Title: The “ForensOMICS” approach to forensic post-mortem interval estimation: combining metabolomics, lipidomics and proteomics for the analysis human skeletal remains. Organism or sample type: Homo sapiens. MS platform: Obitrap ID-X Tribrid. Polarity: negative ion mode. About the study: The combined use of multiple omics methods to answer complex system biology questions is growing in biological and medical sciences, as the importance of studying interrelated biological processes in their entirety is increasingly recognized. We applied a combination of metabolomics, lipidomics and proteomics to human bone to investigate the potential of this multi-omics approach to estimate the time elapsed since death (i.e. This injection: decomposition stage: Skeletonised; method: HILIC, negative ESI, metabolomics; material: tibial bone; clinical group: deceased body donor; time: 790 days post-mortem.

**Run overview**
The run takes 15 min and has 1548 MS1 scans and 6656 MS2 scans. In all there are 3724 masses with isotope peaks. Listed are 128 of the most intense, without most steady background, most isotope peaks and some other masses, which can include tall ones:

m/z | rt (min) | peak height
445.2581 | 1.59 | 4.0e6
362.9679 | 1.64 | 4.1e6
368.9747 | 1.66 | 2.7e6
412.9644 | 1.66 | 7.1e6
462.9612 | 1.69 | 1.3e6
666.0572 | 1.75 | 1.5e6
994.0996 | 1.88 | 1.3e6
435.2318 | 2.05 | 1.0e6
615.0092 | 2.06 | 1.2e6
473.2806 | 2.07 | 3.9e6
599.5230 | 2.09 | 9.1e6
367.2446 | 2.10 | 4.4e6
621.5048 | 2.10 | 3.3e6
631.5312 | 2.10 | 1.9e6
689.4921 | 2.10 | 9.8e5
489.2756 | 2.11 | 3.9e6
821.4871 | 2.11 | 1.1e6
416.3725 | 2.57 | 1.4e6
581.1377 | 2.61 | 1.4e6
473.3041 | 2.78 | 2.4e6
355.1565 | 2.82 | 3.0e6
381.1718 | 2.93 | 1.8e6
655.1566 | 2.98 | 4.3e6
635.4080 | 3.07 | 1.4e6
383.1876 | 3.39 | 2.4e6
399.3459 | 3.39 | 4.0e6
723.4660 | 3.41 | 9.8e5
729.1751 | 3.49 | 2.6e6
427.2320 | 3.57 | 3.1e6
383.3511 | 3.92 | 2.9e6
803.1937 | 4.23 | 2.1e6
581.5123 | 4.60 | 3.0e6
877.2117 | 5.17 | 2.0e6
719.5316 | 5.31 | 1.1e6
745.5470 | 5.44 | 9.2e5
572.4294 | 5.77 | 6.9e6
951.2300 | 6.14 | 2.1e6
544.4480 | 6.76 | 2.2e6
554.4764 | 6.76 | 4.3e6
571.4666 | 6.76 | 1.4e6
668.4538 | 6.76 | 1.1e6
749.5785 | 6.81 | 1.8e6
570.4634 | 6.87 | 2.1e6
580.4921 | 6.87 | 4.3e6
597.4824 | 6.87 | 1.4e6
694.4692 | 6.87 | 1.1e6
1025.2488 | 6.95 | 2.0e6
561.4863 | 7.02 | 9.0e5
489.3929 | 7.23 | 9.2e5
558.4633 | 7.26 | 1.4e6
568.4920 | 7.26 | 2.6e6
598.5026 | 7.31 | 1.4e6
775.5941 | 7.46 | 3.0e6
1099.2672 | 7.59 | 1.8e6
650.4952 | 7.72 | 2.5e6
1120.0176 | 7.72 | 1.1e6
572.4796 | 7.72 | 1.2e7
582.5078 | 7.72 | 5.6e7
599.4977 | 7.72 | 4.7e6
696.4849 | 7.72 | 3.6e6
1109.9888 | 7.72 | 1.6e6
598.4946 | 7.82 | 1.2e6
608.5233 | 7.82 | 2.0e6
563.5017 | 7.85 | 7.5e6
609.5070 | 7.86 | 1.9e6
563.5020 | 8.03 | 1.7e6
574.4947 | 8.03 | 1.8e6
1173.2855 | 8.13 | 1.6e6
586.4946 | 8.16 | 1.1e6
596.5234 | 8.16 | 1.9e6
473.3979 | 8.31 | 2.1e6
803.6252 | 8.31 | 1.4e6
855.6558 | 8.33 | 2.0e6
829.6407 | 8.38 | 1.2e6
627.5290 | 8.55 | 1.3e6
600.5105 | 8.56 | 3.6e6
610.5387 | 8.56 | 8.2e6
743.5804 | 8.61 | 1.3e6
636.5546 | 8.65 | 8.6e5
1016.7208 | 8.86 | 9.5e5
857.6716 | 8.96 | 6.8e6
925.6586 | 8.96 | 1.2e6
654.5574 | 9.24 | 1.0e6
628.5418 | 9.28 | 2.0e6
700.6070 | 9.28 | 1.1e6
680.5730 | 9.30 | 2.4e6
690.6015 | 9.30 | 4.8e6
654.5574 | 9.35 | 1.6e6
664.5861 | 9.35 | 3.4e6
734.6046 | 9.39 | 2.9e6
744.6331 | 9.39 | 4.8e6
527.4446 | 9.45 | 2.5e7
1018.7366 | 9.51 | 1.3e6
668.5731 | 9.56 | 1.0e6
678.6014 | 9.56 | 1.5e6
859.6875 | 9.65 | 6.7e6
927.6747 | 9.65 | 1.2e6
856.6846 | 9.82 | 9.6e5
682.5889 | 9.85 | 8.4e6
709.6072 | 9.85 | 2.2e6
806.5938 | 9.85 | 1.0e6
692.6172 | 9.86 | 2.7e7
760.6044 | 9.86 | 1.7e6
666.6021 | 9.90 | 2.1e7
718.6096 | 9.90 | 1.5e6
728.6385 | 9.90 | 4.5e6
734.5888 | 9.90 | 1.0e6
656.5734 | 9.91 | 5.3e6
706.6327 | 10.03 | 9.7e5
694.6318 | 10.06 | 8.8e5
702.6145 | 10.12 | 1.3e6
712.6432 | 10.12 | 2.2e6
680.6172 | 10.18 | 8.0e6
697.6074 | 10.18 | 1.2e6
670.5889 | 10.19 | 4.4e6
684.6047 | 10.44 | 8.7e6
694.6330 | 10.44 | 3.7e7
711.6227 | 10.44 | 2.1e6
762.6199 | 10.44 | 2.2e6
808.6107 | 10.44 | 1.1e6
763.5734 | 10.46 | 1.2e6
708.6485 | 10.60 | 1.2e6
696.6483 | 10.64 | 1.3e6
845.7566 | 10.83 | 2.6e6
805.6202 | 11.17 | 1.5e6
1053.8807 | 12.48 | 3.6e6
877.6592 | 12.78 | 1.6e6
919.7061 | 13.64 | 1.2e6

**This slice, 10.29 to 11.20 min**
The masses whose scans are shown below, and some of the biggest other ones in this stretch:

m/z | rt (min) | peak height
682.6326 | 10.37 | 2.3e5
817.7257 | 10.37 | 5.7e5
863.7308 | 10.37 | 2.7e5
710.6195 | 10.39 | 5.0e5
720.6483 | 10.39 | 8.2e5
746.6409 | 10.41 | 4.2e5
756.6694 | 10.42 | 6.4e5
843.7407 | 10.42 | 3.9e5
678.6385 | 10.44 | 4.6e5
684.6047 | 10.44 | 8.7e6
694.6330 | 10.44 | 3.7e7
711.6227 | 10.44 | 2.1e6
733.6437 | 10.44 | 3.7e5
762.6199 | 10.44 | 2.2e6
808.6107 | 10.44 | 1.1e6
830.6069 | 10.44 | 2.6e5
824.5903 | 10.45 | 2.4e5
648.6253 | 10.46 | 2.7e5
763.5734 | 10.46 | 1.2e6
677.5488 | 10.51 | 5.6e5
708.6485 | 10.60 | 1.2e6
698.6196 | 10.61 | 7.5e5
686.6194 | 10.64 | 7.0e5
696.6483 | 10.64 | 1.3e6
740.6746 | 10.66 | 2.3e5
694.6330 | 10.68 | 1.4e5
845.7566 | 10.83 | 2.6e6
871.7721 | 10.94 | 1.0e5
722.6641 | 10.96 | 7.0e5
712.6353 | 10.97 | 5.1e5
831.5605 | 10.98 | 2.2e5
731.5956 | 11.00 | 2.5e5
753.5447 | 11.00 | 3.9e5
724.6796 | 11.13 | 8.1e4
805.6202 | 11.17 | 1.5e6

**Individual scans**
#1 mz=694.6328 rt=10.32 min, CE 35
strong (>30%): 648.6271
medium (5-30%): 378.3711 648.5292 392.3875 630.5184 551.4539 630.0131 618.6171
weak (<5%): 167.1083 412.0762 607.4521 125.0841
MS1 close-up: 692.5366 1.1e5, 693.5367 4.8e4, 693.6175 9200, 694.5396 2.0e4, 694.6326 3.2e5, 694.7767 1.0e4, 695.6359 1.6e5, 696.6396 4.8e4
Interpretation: Ion formula C43H84NO5-; adduct and structure open. Confidence 1.00.
Peak formulas, by exact mass:
  648.6271 C42H82NO3- loss of CH2O2
  618.6171 C41H80NO2- loss of C2H4O3
  392.3875 C26H50NO-
  378.3711 C25H48NO-
  167.1083 C10H15O2-

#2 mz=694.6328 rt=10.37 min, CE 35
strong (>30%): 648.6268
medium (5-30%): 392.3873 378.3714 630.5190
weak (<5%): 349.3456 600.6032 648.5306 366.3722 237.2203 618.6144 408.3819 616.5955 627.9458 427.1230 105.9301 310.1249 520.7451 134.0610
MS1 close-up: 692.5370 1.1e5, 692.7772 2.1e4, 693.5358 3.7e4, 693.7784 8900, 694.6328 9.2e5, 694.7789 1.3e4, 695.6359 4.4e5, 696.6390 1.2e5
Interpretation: Ion formula C43H84NO5-; adduct and structure open. Confidence 1.00. Likely class: Sphingolipids.
Peak formulas, by exact mass:
  648.6268 C42H82NO3- loss of CH2O2
  600.6032 C41H78NO- loss of C2H6O4
  392.3873 C26H50NO-
  378.3714 C25H48NO-
  366.3722 C24H48NO-
  349.3456 C24H45O-

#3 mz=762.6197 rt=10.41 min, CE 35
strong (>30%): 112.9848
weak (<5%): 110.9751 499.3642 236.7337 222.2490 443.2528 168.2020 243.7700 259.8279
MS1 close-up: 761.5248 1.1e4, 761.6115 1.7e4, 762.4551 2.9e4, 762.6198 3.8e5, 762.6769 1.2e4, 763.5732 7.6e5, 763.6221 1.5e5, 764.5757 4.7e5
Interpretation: Comes out with scan 1, and together they fit one molecule, C42H83NO3, as [M+HCOO]- there and [M+HCOO+HCOONa]- here. That would make the ion C44H85NNaO7-.
Peak formulas, by exact mass:
  112.9848 C2H2NaO4-

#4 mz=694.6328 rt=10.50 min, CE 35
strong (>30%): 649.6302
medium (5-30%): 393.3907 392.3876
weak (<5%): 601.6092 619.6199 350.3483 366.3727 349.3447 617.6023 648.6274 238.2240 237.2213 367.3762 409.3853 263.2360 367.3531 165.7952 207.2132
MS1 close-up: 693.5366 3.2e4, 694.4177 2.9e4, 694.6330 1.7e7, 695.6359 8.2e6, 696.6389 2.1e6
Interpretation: Ion formula C43H84NO5-; adduct and structure open. Confidence 0.94. Likely class: Sphingolipids.
Peak formulas, by exact mass:
  392.3876 C26H50NO-

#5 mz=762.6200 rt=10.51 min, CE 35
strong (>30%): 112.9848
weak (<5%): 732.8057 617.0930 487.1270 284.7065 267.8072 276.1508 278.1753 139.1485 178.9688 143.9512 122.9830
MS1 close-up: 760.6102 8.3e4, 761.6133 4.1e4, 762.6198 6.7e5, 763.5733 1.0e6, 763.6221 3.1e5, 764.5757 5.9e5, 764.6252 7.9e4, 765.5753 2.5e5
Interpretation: Elutes with scan 1, and the two masses fit one molecule, C42H83NO3, as [M+HCOO]- there and [M+HCOO+HCOONa]- here. The ion is then C44H85NNaO7-.
Peak formulas, by exact mass:
  112.9848 C2H2NaO4-

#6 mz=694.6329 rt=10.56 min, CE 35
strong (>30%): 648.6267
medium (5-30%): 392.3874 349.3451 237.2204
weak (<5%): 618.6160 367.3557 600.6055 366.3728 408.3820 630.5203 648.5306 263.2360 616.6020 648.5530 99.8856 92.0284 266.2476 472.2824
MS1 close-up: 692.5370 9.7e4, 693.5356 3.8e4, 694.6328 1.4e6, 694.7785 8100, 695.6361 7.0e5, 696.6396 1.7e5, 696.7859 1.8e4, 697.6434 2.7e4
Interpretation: Ion formula C43H84NO5-; adduct and structure open. Confidence 1.00. Likely class: Sphingolipids.
Peak formulas, by exact mass:
  648.6267 C42H82NO3- loss of CH2O2
  618.6160 C41H80NO2- loss of C2H4O3
  392.3874 C26H50NO-
  367.3557 C24H47O2-
  349.3451 C24H45O-
  237.2204 C16H29O-

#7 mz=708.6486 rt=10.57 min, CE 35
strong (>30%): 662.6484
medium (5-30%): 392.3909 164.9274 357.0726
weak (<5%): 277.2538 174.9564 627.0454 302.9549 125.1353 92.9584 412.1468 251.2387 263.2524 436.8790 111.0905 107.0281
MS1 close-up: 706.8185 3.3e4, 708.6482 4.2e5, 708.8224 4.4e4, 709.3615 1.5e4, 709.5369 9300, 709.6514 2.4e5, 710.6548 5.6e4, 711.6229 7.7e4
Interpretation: Ion C44H86NO5-, likely [M+HCOO]- of C43H85NO3; structure open. Confidence 0.95.
Peak formulas, by exact mass:
  662.6484 C43H84NO3- loss of CH2O2
  392.3909 C26H50NO-
  277.2538 C19H33O-

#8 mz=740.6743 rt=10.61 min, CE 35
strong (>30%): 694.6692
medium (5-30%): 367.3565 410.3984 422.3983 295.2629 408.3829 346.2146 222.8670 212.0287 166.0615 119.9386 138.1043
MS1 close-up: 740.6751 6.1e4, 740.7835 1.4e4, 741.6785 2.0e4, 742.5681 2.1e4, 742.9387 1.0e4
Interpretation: Ion formula C45H90NO6-; adduct and structure open. Confidence 1.00. Likely class: Sphingolipids.
Peak formulas, by exact mass:
  694.6692 C44H88NO4- loss of CH2O2
  422.3983 C27H52NO2-
  410.3984 C26H52NO2-
  408.3829 C26H50NO2-
  367.3565 C24H47O2-
  295.2629 C19H35O2-

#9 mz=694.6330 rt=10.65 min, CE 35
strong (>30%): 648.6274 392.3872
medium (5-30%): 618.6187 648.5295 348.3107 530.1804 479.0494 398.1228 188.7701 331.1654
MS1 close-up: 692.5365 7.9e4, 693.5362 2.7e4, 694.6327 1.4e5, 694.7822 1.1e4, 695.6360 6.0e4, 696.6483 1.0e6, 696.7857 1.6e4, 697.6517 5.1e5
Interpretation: Ion formula C43H84NO5-; adduct and structure open. Confidence 1.00.
Peak formulas, by exact mass:
  648.6274 C42H82NO3- loss of CH2O2
  618.6187 C41H80NO2- loss of C2H4O3
  392.3872 C26H50NO-
  348.3107 C19H42NO4-

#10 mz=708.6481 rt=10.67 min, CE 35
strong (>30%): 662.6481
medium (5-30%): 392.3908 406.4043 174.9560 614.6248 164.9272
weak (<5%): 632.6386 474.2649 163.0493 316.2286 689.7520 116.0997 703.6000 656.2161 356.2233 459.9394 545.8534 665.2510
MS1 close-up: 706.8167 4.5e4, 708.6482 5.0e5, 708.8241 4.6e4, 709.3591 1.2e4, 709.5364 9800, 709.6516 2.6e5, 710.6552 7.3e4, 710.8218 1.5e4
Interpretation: Ion C44H86NO5-, likely [M+HCOO]- of C43H85NO3; structure open. Confidence 0.95.
Peak formulas, by exact mass:
  662.6481 C43H84NO3- loss of CH2O2
  614.6248 C42H80NO- loss of C2H6O4
  406.4043 C27H52NO-
  392.3908 C26H50NO-

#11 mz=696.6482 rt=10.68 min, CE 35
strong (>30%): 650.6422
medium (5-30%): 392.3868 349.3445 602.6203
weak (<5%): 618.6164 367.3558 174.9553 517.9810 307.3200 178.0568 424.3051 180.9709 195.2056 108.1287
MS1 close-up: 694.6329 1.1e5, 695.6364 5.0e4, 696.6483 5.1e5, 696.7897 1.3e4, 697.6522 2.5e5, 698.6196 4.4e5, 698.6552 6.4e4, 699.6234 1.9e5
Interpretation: Level 3: C42H85NO3 | [M+HCOO]- | Cer 42:0;O2 or isomer.
Peak formulas, by exact mass:
  650.6422 C42H84NO3- loss of CH2O2
  618.6164 C41H80NO2- loss of C2H6O3
  602.6203 C41H80NO- loss of C2H6O4
  392.3868 C26H50NO-
  367.3558 C24H47O2-
  349.3445 C24H45O-

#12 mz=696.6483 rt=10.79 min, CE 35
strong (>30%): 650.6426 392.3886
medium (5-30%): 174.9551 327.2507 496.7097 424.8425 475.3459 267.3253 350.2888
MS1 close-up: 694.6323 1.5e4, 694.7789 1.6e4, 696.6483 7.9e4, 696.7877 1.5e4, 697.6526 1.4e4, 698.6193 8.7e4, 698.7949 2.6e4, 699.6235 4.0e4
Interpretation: Ion formula C43H86NO5-; adduct and structure open. Confidence 0.97. Likely class: Sphingolipids.
Peak formulas, by exact mass:
  650.6426 C42H84NO3- loss of CH2O2
  392.3886 C26H50NO-
  350.2888 C18H40NO5-
  327.2507 C19H35O4-

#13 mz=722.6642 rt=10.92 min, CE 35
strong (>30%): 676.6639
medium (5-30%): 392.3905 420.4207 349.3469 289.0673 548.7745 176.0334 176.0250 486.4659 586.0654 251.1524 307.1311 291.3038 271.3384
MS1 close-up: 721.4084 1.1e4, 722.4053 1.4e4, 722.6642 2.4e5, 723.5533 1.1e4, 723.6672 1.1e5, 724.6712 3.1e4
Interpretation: Ion C45H88NO5-, likely [M+HCOO]- of C44H87NO3; structure open. Confidence 0.94.
Peak formulas, by exact mass:
  676.6639 C44H86NO3- loss of CH2O2
  420.4207 C28H54NO-
  392.3905 C26H50NO-
  349.3469 C24H45O-
  291.3038 C21H39-

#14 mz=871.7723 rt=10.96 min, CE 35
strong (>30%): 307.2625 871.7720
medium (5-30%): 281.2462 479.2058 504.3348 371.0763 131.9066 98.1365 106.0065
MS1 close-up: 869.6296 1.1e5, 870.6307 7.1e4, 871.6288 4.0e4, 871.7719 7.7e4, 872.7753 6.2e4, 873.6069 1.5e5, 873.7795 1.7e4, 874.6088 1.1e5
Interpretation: Tentative composition C56H103O6-. Confidence 0.57.
Peak formulas, by exact mass:
  871.7720 C56H103O6- precursor
  307.2625 C20H35O2-
  281.2462 C18H33O2-

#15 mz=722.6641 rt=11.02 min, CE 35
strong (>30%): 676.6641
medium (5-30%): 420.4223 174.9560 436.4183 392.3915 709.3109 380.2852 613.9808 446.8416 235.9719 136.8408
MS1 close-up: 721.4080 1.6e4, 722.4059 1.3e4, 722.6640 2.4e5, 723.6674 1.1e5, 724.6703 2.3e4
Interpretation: Ion C45H88NO5-, likely [M+HCOO]- of C44H87NO3; structure open. Confidence 0.95.
Peak formulas, by exact mass:
  676.6641 C44H86NO3- loss of CH2O2
  436.4183 C28H54NO2-
  420.4223 C28H54NO-
  392.3915 C26H50NO-

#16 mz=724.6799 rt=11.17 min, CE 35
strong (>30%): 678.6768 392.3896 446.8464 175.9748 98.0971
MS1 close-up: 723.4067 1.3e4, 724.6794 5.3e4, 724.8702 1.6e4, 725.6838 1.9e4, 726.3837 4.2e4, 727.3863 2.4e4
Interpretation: Ion formula C45H90NO5-; adduct and structure open. Confidence 0.91.
Peak formulas, by exact mass:
  678.6768 C44H88NO3- loss of CH2O2
  392.3896 C26H50NO-
  98.0971 C6H12N-

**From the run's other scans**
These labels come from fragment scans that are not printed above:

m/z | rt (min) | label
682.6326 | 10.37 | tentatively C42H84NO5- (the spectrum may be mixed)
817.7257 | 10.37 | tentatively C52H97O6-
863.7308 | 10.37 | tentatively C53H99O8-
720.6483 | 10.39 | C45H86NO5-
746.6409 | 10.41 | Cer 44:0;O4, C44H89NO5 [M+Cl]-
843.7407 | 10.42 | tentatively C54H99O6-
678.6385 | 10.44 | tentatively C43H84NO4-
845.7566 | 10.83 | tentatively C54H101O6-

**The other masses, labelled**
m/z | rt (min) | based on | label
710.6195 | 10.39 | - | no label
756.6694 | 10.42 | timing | probably [M+HCOO]- of the molecule that gives 746.6409 (Cer 44:0;O4)
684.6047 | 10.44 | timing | probably [M+Cl]- of the molecule that gives 694.6330 (C42H83NO3)
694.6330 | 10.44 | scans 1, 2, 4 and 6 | C43H84NO5-, which with 648.6253, 684.6047, 711.6227 and 762.6199 fits [M+HCOO]- of C42H83NO3
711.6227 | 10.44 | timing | probably [M+NO3]- of the molecule that gives 694.6330 (C42H83NO3)
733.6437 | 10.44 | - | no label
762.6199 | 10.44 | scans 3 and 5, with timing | probably [M+HCOO+HCOONa]- of the molecule that gives 694.6330 (C42H83NO3)
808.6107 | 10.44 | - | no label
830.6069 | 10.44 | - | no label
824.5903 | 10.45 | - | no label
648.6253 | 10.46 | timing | probably [M-H]- of the molecule that gives 694.6330 (C42H83NO3)
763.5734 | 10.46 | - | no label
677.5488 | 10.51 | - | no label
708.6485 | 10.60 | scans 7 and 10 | probably C43H85NO3 [M+HCOO]-
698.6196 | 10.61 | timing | probably [M+Cl]- of the molecule that gives 708.6485 (C43H85NO3)
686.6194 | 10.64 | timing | probably [M+Cl]- of the molecule that gives 696.6483 (tentatively Cer 42:0;O2 or an isomer)
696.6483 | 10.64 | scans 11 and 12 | tentatively Cer 42:0;O2 or an isomer, C42H85NO3 [M+HCOO]-
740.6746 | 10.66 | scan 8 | C45H90NO6-
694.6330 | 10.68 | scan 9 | C43H84NO5-
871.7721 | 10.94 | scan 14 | tentatively C56H103O6-
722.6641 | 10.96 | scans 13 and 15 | probably C44H87NO3 [M+HCOO]-
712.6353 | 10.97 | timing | probably [M+Cl]- of the molecule that gives 722.6641 (C44H87NO3)
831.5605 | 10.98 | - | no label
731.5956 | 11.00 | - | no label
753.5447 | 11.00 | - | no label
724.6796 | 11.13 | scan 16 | C45H90NO5-
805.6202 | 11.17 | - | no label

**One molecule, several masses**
- At 10.41 min, 2 masses probably come from one molecule, Cer 44:0;O4 (C44H89NO5): 746.6409 [M+Cl]- and 756.6694 [M+HCOO]-.
- At 10.44 min, 5 masses probably come from one molecule, C42H83NO3: 694.6330 [M+HCOO]-, 648.6253 [M-H]-, 684.6047 [M+Cl]-, 711.6227 [M+NO3]- and 762.6199 [M+HCOO+HCOONa]-.
- At 10.60 min, 2 masses probably come from one molecule, C43H85NO3: 708.6485 [M+HCOO]- and 698.6196 [M+Cl]-.
- At 10.64 min, 2 masses probably come from one molecule, tentatively Cer 42:0;O2 or an isomer (C42H85NO3): 696.6483 [M+HCOO]- and 686.6194 [M+Cl]-.
- At 10.96 min, 2 masses probably come from one molecule, C44H87NO3: 722.6641 [M+HCOO]- and 712.6353 [M+Cl]-.